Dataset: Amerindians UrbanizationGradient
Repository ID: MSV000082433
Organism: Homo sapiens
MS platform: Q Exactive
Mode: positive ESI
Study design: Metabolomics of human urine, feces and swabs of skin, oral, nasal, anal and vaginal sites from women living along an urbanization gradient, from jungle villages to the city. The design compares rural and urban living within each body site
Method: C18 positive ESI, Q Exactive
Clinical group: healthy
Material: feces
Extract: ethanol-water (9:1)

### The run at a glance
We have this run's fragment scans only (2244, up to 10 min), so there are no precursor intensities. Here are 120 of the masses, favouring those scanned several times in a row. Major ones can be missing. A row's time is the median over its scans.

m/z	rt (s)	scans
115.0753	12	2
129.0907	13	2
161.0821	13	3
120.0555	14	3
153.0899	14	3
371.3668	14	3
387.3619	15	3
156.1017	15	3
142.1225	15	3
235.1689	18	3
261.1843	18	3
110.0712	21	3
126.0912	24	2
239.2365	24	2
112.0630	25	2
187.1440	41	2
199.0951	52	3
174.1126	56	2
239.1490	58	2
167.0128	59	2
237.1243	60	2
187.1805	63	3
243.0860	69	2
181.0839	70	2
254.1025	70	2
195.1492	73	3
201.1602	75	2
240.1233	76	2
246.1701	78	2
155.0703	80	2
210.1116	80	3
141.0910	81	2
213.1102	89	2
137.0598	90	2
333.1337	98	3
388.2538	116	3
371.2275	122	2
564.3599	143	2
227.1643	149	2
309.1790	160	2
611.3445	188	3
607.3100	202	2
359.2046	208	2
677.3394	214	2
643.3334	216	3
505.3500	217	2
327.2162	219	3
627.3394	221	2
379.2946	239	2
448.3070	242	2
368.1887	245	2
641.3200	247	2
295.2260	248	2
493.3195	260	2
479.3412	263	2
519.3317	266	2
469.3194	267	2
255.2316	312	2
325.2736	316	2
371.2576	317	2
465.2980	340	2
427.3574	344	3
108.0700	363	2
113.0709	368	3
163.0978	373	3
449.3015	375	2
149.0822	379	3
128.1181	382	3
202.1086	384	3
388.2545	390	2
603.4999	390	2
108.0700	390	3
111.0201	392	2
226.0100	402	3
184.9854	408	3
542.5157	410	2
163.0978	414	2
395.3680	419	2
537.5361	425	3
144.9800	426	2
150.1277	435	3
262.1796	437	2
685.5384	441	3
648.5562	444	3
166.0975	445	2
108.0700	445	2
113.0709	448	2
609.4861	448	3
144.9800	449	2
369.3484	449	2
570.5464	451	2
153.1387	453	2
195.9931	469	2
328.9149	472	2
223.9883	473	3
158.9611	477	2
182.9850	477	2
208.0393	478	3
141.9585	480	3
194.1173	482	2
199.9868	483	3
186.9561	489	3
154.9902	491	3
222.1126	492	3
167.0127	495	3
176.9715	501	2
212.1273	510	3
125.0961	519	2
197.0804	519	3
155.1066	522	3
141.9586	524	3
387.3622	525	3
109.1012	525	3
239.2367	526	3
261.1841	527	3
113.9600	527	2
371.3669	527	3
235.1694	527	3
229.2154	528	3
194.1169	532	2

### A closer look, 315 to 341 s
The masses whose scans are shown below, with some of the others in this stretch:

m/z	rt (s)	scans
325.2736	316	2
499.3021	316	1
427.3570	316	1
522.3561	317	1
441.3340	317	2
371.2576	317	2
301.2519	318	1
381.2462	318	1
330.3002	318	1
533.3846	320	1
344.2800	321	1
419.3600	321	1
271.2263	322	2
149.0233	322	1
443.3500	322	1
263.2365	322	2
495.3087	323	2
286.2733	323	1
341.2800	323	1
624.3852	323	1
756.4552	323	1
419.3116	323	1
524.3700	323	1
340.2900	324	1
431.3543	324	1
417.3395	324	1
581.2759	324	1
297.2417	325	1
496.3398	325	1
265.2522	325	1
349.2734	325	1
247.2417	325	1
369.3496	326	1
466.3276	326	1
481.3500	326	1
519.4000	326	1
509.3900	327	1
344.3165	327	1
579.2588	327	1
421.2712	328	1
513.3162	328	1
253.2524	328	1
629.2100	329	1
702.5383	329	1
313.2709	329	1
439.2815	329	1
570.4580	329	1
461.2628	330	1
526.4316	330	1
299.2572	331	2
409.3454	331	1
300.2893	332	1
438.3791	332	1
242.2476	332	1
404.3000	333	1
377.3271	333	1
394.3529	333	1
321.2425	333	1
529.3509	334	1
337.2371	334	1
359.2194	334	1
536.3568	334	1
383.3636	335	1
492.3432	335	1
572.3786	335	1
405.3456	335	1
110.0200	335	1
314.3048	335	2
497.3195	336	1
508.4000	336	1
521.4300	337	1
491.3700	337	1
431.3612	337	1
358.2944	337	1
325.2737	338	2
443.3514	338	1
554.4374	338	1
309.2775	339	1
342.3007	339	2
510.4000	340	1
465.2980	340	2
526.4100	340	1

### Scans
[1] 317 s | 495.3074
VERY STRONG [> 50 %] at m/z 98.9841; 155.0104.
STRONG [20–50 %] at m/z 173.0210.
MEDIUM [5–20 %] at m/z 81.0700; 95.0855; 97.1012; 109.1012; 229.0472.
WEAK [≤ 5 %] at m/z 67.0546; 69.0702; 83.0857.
Likely formula C24H47O8P ([M+H]+, ion C24H48O8P+).
Peaks:
- 67.0546: C5H7+
- 69.0702: C5H9+
- 81.0700: C6H9+
- 83.0857: C6H11+
- 95.0855: C7H11+
- 97.1012: C7H13+
- 98.9841: H4O4P+
- 109.1012: C8H13+
- 155.0104: C3H8O5P+
- 173.0210: C3H10O6P+
- 229.0472: C6H14O7P+

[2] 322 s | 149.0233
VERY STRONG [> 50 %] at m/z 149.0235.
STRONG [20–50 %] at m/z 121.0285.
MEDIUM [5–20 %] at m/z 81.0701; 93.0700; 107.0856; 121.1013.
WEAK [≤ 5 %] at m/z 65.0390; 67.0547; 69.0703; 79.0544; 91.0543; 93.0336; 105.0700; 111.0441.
The ion is C8H5O3+.

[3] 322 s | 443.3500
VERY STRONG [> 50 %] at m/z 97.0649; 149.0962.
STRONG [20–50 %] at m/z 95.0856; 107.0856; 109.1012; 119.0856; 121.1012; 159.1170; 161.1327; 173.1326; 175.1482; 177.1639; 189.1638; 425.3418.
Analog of 22-Hydoxy-2-hopen-1-one (CC(C)(O)C1CCC2(C)C1CCC1(C)C2CCC2C3(C)C(=O)C=CC(C)(C)C3CCC21C); mass difference +1.9793, +O -CH2. Formula C29H46O3, [M+H]+. The link is tentative.
Peaks:
- 95.0856: C7H11+
- 97.0649: C6H9O+
- 107.0856: C8H11+
- 109.1012: C8H13+
- 119.0856: C9H11+
- 149.0962: C10H13O+
- 159.1170: C12H15+
- 161.1327: C12H17+
- 173.1326: C13H17+
- 175.1482: C13H19+
- 177.1639: C13H21+
- 189.1638: C14H21+
- 425.3418: C29H45O2+

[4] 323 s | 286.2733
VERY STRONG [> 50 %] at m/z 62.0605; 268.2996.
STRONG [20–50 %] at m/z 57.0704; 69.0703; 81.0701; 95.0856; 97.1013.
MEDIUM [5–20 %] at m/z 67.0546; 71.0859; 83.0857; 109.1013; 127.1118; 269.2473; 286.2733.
N-acylethanolamine; NAE 15:0; C17H35NO2; [M+H]+.
Peaks:
- 57.0704: C4H9+
- 62.0605: C2H8NO+
- 67.0546: C5H7+
- 69.0703: C5H9+
- 71.0859: C5H11+
- 81.0701: C6H9+
- 83.0857: C6H11+
- 95.0856: C7H11+
- 97.1013: C7H13+
- 109.1013: C8H13+
- 127.1118: C8H15O+
- 269.2473: C17H33O2+
- 286.2733: precursor

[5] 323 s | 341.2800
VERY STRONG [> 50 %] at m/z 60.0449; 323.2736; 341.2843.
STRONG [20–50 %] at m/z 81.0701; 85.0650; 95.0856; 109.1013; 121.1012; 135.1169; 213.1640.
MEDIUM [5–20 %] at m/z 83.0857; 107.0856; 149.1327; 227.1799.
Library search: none. No formula scored well. Fragments with one fitting formula: 149.1327 C11H17+, 135.1169 C10H15+, 109.1013 C8H13+, 107.0856 C8H11+, 95.0856 C7H11+, 83.0857 C6H11+, 81.0701 C6H9+, 60.0449 C2H6NO+.

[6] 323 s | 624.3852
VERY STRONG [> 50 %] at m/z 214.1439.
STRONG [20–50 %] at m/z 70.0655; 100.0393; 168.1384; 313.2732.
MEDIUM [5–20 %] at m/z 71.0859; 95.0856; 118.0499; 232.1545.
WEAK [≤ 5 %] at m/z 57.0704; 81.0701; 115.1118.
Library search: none. Ranked ion formulas (unconfirmed): C30H59NO10P+ 0.38; C32H54N3O9+ 0.09. Fragments with one fitting formula: 118.0499 C4H8NO3+, 100.0393 C4H6NO2+, 95.0856 C7H11+, 71.0859 C5H11+, 70.0655 C4H8N+. Commonly read as 70.0655 (proline immonium), though other structures fit.

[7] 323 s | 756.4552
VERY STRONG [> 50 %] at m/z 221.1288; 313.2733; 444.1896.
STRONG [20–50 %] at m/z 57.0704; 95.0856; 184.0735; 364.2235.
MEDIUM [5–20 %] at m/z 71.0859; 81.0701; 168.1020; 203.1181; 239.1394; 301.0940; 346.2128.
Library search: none. No formula scored well. Fragments with one fitting formula: 95.0856 C7H11+, 81.0701 C6H9+, 71.0859 C5H11+, 57.0704 C4H9+.

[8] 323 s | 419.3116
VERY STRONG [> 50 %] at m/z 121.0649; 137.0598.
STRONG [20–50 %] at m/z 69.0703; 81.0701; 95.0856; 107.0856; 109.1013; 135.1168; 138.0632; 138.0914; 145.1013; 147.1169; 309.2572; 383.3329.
Tentative composition C24H44NaO4+. This ion alone may not settle the call.
Peaks:
- 69.0703: C5H9+
- 81.0701: C6H9+
- 95.0856: C7H11+
- 107.0856: C8H11+
- 109.1013: C8H13+
- 121.0649: C8H9O+
- 135.1168: C10H15+
- 137.0598: C8H9O2+
- 145.1013: C11H13+
- 147.1169: C11H15+

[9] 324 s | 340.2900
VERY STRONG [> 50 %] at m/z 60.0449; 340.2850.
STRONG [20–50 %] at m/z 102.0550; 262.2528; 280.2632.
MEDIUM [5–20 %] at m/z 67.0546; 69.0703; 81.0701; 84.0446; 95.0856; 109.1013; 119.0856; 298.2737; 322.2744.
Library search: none. No formula scored well. Fragments with one fitting formula: 119.0856 C9H11+, 109.1013 C8H13+, 102.0550 C4H8NO2+, 95.0856 C7H11+, 84.0446 C4H6NO+, 81.0701 C6H9+, 69.0703 C5H9+, 67.0546 C5H7+, 60.0449 C2H6NO+.

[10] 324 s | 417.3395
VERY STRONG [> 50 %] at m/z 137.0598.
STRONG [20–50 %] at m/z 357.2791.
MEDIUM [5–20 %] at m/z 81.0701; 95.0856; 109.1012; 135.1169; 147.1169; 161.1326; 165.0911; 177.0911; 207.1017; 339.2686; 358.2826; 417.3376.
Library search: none. Ranked ion formulas (unconfirmed): C24H49O3S+ 0.31. Fragments with one fitting formula: 161.1326 C12H17+, 147.1169 C11H15+, 135.1169 C10H15+, 109.1012 C8H13+, 95.0856 C7H11+, 81.0701 C6H9+.

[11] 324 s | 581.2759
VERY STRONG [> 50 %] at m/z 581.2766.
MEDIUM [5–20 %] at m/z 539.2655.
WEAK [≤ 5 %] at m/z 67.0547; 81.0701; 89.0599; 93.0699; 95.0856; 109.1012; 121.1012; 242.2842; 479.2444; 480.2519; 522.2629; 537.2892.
Tentative composition C34H37N4O5+.
Peaks:
- 67.0547: C5H7+
- 81.0701: C6H9+
- 93.0699: C7H9+
- 95.0856: C7H11+
- 109.1012: C8H13+
- 479.2444: C30H31N4O2+
- 537.2892: C33H37N4O3+
- 539.2655: C32H35N4O4+
- 581.2766: precursor

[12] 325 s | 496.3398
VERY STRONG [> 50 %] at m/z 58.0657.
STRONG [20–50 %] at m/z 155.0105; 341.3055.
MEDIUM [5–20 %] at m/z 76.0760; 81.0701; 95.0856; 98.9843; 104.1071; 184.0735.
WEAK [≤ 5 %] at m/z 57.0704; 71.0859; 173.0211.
The ion is C24H51NO7P+.
Peaks:
- 57.0704: C4H9+
- 58.0657: C3H8N+
- 71.0859: C5H11+
- 76.0760: C3H10NO+
- 81.0701: C6H9+
- 95.0856: C7H11+
- 98.9843: H4O4P+
- 104.1071: C5H14NO+
- 155.0105: C3H8O5P+
- 173.0211: C3H10O6P+
- 184.0735: C5H15NO4P+
- 341.3055: C21H41O3+

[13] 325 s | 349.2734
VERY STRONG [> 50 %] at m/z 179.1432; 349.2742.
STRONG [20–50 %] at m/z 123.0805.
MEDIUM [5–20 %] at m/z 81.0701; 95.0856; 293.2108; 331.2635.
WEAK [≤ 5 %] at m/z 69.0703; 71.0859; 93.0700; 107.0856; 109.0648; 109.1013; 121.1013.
[M+H]+ of C22H36O3; a weak lead is 12,15-Epoxy-13,14-dimethyleicosa-10,12,14-trienoic acid, CCCCCc1oc(C=CCCCCCCCCC(=O)O)c(C)c1C or something close to it.
Peaks:
- 69.0703: C5H9+
- 71.0859: C5H11+
- 81.0701: C6H9+
- 93.0700: C7H9+
- 95.0856: C7H11+
- 107.0856: C8H11+
- 109.0648: C7H9O+
- 109.1013: C8H13+
- 123.0805: C8H11O+
- 179.1432: C12H19O+
- 293.2108: C18H29O3+
- 331.2635: C22H35O2+
- 349.2742: precursor

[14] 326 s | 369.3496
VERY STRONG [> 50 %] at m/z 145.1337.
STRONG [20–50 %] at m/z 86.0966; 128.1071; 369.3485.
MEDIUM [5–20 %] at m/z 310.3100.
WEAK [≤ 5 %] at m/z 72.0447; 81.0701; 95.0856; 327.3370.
Likely formula C22H44N2O2 ([M+H]+, ion C22H45N2O2+). Likely class: Carboximidic acids and derivatives.
Peaks:
- 72.0447: C3H6NO+
- 81.0701: C6H9+
- 86.0966: C5H12N+
- 95.0856: C7H11+
- 128.1071: C7H14NO+
- 145.1337: C7H17N2O+
- 310.3100: C20H40NO+
- 327.3370: C20H43N2O+
- 369.3485: precursor
Structure candidates for C22H44N2O2 [M+H]+, most likely first:
- CCCCCCCCCCCCCCC(=O)NCCCCCNC(C)=O (in silico) (0.13)
- none of these (0.87)

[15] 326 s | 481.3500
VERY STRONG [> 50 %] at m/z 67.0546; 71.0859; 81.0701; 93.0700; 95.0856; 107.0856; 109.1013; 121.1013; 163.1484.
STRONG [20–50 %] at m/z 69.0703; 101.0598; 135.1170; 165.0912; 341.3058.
Tentative composition C28H49O6+.
Peaks:
- 67.0546: C5H7+
- 69.0703: C5H9+
- 71.0859: C5H11+
- 81.0701: C6H9+
- 93.0700: C7H9+
- 95.0856: C7H11+
- 101.0598: C5H9O2+
- 107.0856: C8H11+
- 109.1013: C8H13+
- 135.1170: C10H15+
- 163.1484: C12H19+
- 165.0912: C10H13O2+
- 341.3058: C21H41O3+

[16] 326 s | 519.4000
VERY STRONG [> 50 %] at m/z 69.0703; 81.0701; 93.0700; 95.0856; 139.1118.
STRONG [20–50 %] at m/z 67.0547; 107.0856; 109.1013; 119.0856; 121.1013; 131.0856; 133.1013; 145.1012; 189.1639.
Likely formula C32H54O5 ([M+H]+, ion C32H55O5+).
Peaks:
- 67.0547: C5H7+
- 69.0703: C5H9+
- 81.0701: C6H9+
- 93.0700: C7H9+
- 95.0856: C7H11+
- 107.0856: C8H11+
- 109.1013: C8H13+
- 119.0856: C9H11+
- 131.0856: C10H11+
- 133.1013: C10H13+
- 139.1118: C9H15O+
- 145.1012: C11H13+
- 189.1639: C14H21+

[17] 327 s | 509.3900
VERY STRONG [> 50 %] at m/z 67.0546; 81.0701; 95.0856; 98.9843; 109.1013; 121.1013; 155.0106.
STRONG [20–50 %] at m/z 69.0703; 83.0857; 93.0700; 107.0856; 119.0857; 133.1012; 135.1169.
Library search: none. No formula scored well. Fragments with one fitting formula: 135.1169 C10H15+, 133.1012 C10H13+, 119.0857 C9H11+, 109.1013 C8H13+, 107.0856 C8H11+, 95.0856 C7H11+, 93.0700 C7H9+, 83.0857 C6H11+, 81.0701 C6H9+, 69.0703 C5H9+, 67.0546 C5H7+.

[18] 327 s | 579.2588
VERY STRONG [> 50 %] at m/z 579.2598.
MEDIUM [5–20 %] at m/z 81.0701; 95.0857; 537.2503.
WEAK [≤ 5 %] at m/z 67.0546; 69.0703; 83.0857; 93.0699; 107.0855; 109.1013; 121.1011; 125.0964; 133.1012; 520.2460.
Likely formula C34H34N4O5 ([M+H]+, ion C34H35N4O5+). Likely class: Tetrapyrroles and derivatives. This scan alone may not settle the call.
Peaks:
- 67.0546: C5H7+
- 69.0703: C5H9+
- 81.0701: C6H9+
- 83.0857: C6H11+
- 93.0699: C7H9+
- 95.0857: C7H11+
- 107.0855: C8H11+
- 109.1013: C8H13+
- 125.0964: C8H13O+
- 133.1012: C10H13+
- 537.2503: C32H33N4O4+
- 579.2598: precursor

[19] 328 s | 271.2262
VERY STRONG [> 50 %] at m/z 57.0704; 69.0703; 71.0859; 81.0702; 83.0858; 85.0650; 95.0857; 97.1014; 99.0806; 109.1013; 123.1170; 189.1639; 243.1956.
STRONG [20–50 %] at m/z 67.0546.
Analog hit: MG 18:1 | [M+H-H2O]+ | delta -68.0626 | -C5H8. That gives C16H31O3+. The formula is firmer than the structure.
Peaks:
- 57.0704: C4H9+
- 67.0546: C5H7+
- 69.0703: C5H9+
- 71.0859: C5H11+
- 81.0702: C6H9+
- 83.0858: C6H11+
- 85.0650: C5H9O+
- 95.0857: C7H11+
- 97.1014: C7H13+
- 99.0806: C6H11O+
- 109.1013: C8H13+
- 123.1170: C9H15+

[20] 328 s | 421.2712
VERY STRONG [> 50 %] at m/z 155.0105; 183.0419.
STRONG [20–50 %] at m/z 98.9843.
Tentative composition C21H42O6P+.
Peaks:
- 98.9843: H4O4P+
- 155.0105: C3H8O5P+
- 183.0419: C5H12O5P+

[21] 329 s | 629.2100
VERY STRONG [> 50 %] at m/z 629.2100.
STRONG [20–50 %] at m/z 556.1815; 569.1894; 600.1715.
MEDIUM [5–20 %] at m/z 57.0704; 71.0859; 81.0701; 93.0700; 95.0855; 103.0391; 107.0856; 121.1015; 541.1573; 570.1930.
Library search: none. Ranked ion formulas (unconfirmed): C28H37O16+ 0.30. Losses from the precursor: C2H4O2 to 569.1894. Fragments with one fitting formula: 107.0856 C8H11+, 103.0391 C4H7O3+, 95.0855 C7H11+, 93.0700 C7H9+, 81.0701 C6H9+, 71.0859 C5H11+, 57.0704 C4H9+.

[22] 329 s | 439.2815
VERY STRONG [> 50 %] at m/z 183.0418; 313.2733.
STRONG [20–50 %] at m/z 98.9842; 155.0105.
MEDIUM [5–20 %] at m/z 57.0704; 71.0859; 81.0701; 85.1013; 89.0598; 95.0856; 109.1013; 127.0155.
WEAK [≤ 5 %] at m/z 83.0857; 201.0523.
Likely formula C21H43O7P ([M+H]+, ion C21H44O7P+).
Peaks:
- 57.0704: C4H9+
- 71.0859: C5H11+
- 81.0701: C6H9+
- 83.0857: C6H11+
- 85.1013: C6H13+
- 89.0598: C4H9O2+
- 95.0856: C7H11+
- 98.9842: H4O4P+
- 109.1013: C8H13+
- 127.0155: C2H8O4P+
- 155.0105: C3H8O5P+
- 183.0418: C5H12O5P+
- 201.0523: C5H14O6P+
- 313.2733: C19H37O3+
Structure candidates for C21H43O7P [M+H]+, most likely first:
- CCCCCCCCCCCCCCCC(=O)OCC(O)COP(=O)(O)OCC (0.48)
- CCCCCCCCCCCCCCCC(=O)OCC(O)COP(=O)(OC)OC (0.10)
- none of these (0.42)

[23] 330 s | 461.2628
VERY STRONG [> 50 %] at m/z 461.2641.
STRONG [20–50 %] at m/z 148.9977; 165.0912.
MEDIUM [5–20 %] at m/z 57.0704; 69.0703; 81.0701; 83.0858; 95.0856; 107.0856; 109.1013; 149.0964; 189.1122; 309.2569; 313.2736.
Elutes with scan 22, and together they fit one molecule, C21H43O7P, as [M+H]+ there and [M+Na]+ here. [M+Na]+ of C21H43O7P; a weak lead is CCCCCCCCCCCCCCCC(=O)OCC(O)COP(=O)(O)OCC or something close to it. Likely class: Glycerophospholipids.
Peaks:
- 57.0704: C4H9+
- 69.0703: C5H9+
- 81.0701: C6H9+
- 83.0858: C6H11+
- 95.0856: C7H11+
- 107.0856: C8H11+
- 109.1013: C8H13+
- 148.9977: C2H7NaO4P+
- 149.0964: C10H13O+
- 165.0912: C10H13O2+
- 189.1122: C9H17O4+
- 309.2569: C16H38O3P+
- 313.2736: C19H37O3+
- 461.2641: precursor
Structure candidates for C21H43O7P [M+Na]+, most likely first:
- CCCCCCCCCCCCCCCC(=O)OCC(O)COP(=O)(O)OCC (0.38)
- CCCCCCCCCCCCCCCC(=O)OCC(O)COP(=O)(OC)OC (0.23)
- none of these (0.39)

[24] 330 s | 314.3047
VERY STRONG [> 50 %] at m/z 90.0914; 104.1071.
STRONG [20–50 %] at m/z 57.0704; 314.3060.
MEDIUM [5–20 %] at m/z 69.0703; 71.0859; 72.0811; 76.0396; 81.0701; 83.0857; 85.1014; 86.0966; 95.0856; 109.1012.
The ion is C19H40NO2+.
Peaks:
- 57.0704: C4H9+
- 69.0703: C5H9+
- 71.0859: C5H11+
- 72.0811: C4H10N+
- 76.0396: C2H6NO2+
- 81.0701: C6H9+
- 83.0857: C6H11+
- 85.1014: C6H13+
- 86.0966: C5H12N+
- 90.0914: C4H12NO+
- 95.0856: C7H11+
- 104.1071: C5H14NO+
- 109.1012: C8H13+
- 314.3060: precursor

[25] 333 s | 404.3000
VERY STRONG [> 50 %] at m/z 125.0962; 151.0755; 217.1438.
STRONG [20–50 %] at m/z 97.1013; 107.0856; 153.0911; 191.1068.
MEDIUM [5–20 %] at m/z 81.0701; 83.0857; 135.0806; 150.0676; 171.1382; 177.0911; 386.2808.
Likely formula C21H38O6 ([M+NH4]+, ion C21H42NO6+).
Peaks:
- 81.0701: C6H9+
- 83.0857: C6H11+
- 97.1013: C7H13+
- 107.0856: C8H11+
- 125.0962: C8H13O+
- 135.0806: C9H11O+
- 150.0676: C9H10O2+•
- 151.0755: C9H11O2+
- 153.0911: C9H13O2+
- 171.1382: C10H19O2+
- 177.0911: C11H13O2+
- 191.1068: C12H15O2+
- 217.1438: C11H21O4+
Structure candidates for C21H38O6 [M+NH4]+, most likely first:
- CCOC(=O)CCCCCCCOC(=O)CCCCCCCC(=O)OCC (in silico) (0.12)
- CCOC(=O)CCCCCCCC(=O)OCCCCCCCCCC(=O)O (in silico) (0.07)
- none of these (0.81)

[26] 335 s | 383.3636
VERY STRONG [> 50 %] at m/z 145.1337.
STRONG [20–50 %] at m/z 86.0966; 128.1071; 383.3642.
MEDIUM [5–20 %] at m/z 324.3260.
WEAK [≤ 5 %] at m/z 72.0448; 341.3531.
Likely formula C23H46N2O2 ([M+H]+, ion C23H47N2O2+).
Peaks:
- 72.0448: C3H6NO+
- 86.0966: C5H12N+
- 128.1071: C7H14NO+
- 145.1337: C7H17N2O+
- 324.3260: C21H42NO+
- 341.3531: C21H45N2O+
- 383.3642: precursor
Structure candidates for C23H46N2O2 [M+H]+, most likely first:
- CCCCCCCCCCCCCCCC(=O)NCCCCCNC(C)=O (in silico) (0.19)
- none of these (0.81)

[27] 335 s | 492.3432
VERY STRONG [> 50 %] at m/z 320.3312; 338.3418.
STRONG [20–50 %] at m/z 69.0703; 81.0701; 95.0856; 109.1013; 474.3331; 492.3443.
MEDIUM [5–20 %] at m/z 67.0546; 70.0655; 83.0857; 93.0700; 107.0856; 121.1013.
Tentatively the lipid LPE O-20:2 (C25H50NO6P, [M+H]+). This scan alone may not settle the call.
Peaks:
- 67.0546: C5H7+
- 69.0703: C5H9+
- 70.0655: C4H8N+
- 81.0701: C6H9+
- 83.0857: C6H11+
- 93.0700: C7H9+
- 95.0856: C7H11+
- 107.0856: C8H11+
- 109.1013: C8H13+
- 320.3312: C22H42N+
- 338.3418: C22H44NO+
- 474.3331: C25H49NO5P+
- 492.3443: precursor

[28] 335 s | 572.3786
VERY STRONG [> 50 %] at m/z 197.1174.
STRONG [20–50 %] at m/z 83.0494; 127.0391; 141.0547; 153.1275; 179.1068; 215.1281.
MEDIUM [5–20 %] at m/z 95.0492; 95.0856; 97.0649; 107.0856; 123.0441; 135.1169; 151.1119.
Likely formula C30H50O9 ([M+NH4]+, ion C30H54NO9+).
Peaks:
- 83.0494: C5H7O+
- 95.0492: C6H7O+
- 95.0856: C7H11+
- 97.0649: C6H9O+
- 107.0856: C8H11+
- 123.0441: C7H7O2+
- 127.0391: C6H7O3+
- 135.1169: C10H15+
- 141.0547: C7H9O3+
- 151.1119: C10H15O+
- 153.1275: C10H17O+
- 179.1068: C11H15O2+
- 197.1174: C11H17O3+
- 215.1281: C11H19O4+

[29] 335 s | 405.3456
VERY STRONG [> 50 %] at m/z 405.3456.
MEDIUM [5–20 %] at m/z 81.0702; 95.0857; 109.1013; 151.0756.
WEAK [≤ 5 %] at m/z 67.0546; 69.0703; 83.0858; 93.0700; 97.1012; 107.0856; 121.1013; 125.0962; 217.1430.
Appears at about the same time as scan 26, and together they fit one molecule, C23H46N2O2, as [M+H]+ there and [M+Na]+ here. So this ion is probably C23H46N2NaO2+.
Peaks:
- 67.0546: C5H7+
- 69.0703: C5H9+
- 81.0702: C6H9+
- 83.0858: C6H11+
- 93.0700: C7H9+
- 95.0857: C7H11+
- 97.1012: C7H13+
- 107.0856: C8H11+
- 109.1013: C8H13+
- 125.0962: C8H13O+
- 151.0756: C9H11O2+
- 405.3456: precursor

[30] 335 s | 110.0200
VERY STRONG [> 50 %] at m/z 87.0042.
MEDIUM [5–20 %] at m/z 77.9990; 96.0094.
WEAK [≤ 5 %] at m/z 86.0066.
Likely inorganic or metal-containing ion. This scan alone may not settle the call.

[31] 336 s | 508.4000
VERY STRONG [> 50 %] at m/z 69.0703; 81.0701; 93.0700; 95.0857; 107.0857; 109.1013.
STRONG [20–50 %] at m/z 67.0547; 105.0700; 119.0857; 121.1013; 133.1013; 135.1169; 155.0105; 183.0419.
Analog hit: alisol A 24-acetate | CC(=O)OC(C(O)CC(C)C1=C2CC(O)C3C4(C)CCC(=O)C(C)(C)C4CCC3(C)C2(C)CC1)C(C)(C)O | [M+NH4]+ | delta -42.0106 | -C2H2O. Formula C30H50O5, [M+NH4]+. The link is tentative.
Peaks:
- 67.0547: C5H7+
- 69.0703: C5H9+
- 81.0701: C6H9+
- 93.0700: C7H9+
- 95.0857: C7H11+
- 105.0700: C8H9+
- 107.0857: C8H11+
- 109.1013: C8H13+
- 119.0857: C9H11+
- 133.1013: C10H13+
- 135.1169: C10H15+

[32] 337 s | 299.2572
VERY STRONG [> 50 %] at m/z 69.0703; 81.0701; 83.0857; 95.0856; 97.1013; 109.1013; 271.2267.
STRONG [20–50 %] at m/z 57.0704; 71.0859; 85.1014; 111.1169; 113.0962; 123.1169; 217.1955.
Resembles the [M+H]+ spectrum of FA 18:1 (m/z 283.2632); the precursor differs by +O. So [M+H]+ of C18H34O3. Likely change: an extra oxygen (hydroxylated or oxidized form). Treat the relationship as a lead only.
Peaks:
- 57.0704: C4H9+
- 69.0703: C5H9+
- 71.0859: C5H11+
- 81.0701: C6H9+
- 83.0857: C6H11+
- 85.1014: C6H13+
- 95.0856: C7H11+
- 97.1013: C7H13+
- 109.1013: C8H13+
- 111.1169: C8H15+
- 113.0962: C7H13O+
- 123.1169: C9H15+

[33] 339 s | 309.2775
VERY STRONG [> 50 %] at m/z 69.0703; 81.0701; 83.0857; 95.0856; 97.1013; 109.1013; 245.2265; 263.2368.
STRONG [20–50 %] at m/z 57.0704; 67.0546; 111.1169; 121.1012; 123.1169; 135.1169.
Likely formula C20H36O2 ([M+H]+, ion C20H37O2+).
Peaks:
- 57.0704: C4H9+
- 67.0546: C5H7+
- 69.0703: C5H9+
- 81.0701: C6H9+
- 83.0857: C6H11+
- 95.0856: C7H11+
- 97.1013: C7H13+
- 109.1013: C8H13+
- 111.1169: C8H15+
- 123.1169: C9H15+
- 135.1169: C10H15+
- 245.2265: C18H29+
- 263.2368: C18H31O+

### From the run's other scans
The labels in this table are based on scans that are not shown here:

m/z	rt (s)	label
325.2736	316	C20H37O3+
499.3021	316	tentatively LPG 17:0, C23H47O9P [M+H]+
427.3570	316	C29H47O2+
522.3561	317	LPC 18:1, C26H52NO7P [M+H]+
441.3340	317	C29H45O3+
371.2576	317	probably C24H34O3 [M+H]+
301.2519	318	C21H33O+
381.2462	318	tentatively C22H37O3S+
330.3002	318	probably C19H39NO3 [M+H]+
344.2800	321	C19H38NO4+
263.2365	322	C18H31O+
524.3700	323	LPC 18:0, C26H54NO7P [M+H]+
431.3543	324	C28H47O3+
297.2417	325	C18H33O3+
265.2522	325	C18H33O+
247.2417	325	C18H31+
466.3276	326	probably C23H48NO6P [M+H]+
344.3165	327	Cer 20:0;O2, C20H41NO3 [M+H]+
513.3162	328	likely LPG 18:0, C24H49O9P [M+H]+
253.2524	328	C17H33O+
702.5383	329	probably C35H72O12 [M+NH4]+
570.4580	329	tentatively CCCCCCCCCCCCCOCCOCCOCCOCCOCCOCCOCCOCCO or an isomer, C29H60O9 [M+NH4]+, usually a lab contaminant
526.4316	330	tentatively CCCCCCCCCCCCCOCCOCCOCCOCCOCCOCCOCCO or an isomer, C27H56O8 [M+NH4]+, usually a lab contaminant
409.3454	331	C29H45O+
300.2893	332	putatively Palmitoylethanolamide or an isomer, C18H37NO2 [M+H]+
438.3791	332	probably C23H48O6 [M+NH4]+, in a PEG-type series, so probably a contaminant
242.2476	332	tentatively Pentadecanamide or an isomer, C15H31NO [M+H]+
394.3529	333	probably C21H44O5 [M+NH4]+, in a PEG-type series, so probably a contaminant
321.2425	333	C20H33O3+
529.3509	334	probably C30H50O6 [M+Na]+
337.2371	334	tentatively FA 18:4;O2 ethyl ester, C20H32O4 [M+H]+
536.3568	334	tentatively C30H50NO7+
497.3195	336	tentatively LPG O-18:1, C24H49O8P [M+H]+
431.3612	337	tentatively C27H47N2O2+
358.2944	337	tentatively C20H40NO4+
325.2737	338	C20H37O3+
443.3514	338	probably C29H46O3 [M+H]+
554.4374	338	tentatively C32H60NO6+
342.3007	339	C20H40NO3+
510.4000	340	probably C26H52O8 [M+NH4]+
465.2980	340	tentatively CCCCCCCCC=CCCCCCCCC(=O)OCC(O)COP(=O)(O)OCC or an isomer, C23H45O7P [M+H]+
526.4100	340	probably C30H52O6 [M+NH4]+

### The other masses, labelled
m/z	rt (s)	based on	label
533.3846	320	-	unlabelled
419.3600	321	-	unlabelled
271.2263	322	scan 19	C16H31O3+
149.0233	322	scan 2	probably C8H5O3+
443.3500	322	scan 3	probably C29H46O3 [M+H]+
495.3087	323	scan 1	probably C24H47O8P [M+H]+
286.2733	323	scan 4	NAE 15:0, C17H35NO2 [M+H]+
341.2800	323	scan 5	unlabelled
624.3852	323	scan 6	unlabelled
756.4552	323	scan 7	unlabelled
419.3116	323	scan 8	tentatively C24H44NaO4+
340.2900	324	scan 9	unlabelled
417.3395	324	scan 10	unlabelled
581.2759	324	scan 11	tentatively C34H37N4O5+
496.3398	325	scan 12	C24H51NO7P+
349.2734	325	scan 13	tentatively 12,15-Epoxy-13,14-dimethyleicosa-10,12,14-trienoic acid or an isomer, C22H36O3 [M+H]+
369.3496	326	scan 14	probably C22H44N2O2 [M+H]+
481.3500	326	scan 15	tentatively C28H49O6+
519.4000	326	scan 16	probably C32H54O5 [M+H]+
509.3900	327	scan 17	unlabelled
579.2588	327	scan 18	probably C34H34N4O5 [M+H]+
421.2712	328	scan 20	tentatively C21H42O6P+
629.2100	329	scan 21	unlabelled
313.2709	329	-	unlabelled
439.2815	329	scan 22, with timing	probably [M+H]+ of the molecule that gives 461.2628 (tentatively CCCCCCCCCCCCCCCC(=O)OCC(O)COP(=O)(O)OCC or an isomer)
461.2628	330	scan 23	tentatively CCCCCCCCCCCCCCCC(=O)OCC(O)COP(=O)(O)OCC or an isomer, C21H43O7P [M+Na]+
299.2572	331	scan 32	probably C18H34O3 [M+H]+
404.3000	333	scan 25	probably C21H38O6 [M+NH4]+
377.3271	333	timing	probably [M+H]+ of the molecule that gives 394.3529 (C21H44O5), in a PEG-type series, so probably a contaminant
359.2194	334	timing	probably [M+Na]+ of the molecule that gives 337.2371 (tentatively FA 18:4;O2 ethyl ester)
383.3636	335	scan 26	probably C23H46N2O2 [M+H]+
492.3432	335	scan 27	tentatively LPE O-20:2, C25H50NO6P [M+H]+
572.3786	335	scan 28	probably C30H50O9 [M+NH4]+
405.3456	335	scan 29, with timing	probably [M+Na]+ of the molecule that gives 383.3636 (C23H46N2O2)
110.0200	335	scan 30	probably an inorganic or metal-containing ion
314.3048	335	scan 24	C19H40NO2+
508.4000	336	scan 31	probably C30H50O5 [M+NH4]+
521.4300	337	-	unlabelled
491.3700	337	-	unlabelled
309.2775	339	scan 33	probably C20H36O2 [M+H]+

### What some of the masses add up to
- At 330 s, 2 masses probably come from one molecule, tentatively CCCCCCCCCCCCCCCC(=O)OCC(O)COP(=O)(O)OCC or an isomer (C21H43O7P): 461.2628 [M+Na]+ and 439.2815 [M+H]+.
- At 333 s, 2 masses probably come from one molecule, C21H44O5, in a PEG-type series, so probably a contaminant: 394.3529 [M+NH4]+ and 377.3271 [M+H]+.
- At 334 s, 2 masses probably come from one molecule, tentatively FA 18:4;O2 ethyl ester (C20H32O4): 337.2371 [M+H]+ and 359.2194 [M+Na]+.
- At 335 s, 2 masses probably come from one molecule, C23H46N2O2: 383.3636 [M+H]+ and 405.3456 [M+Na]+.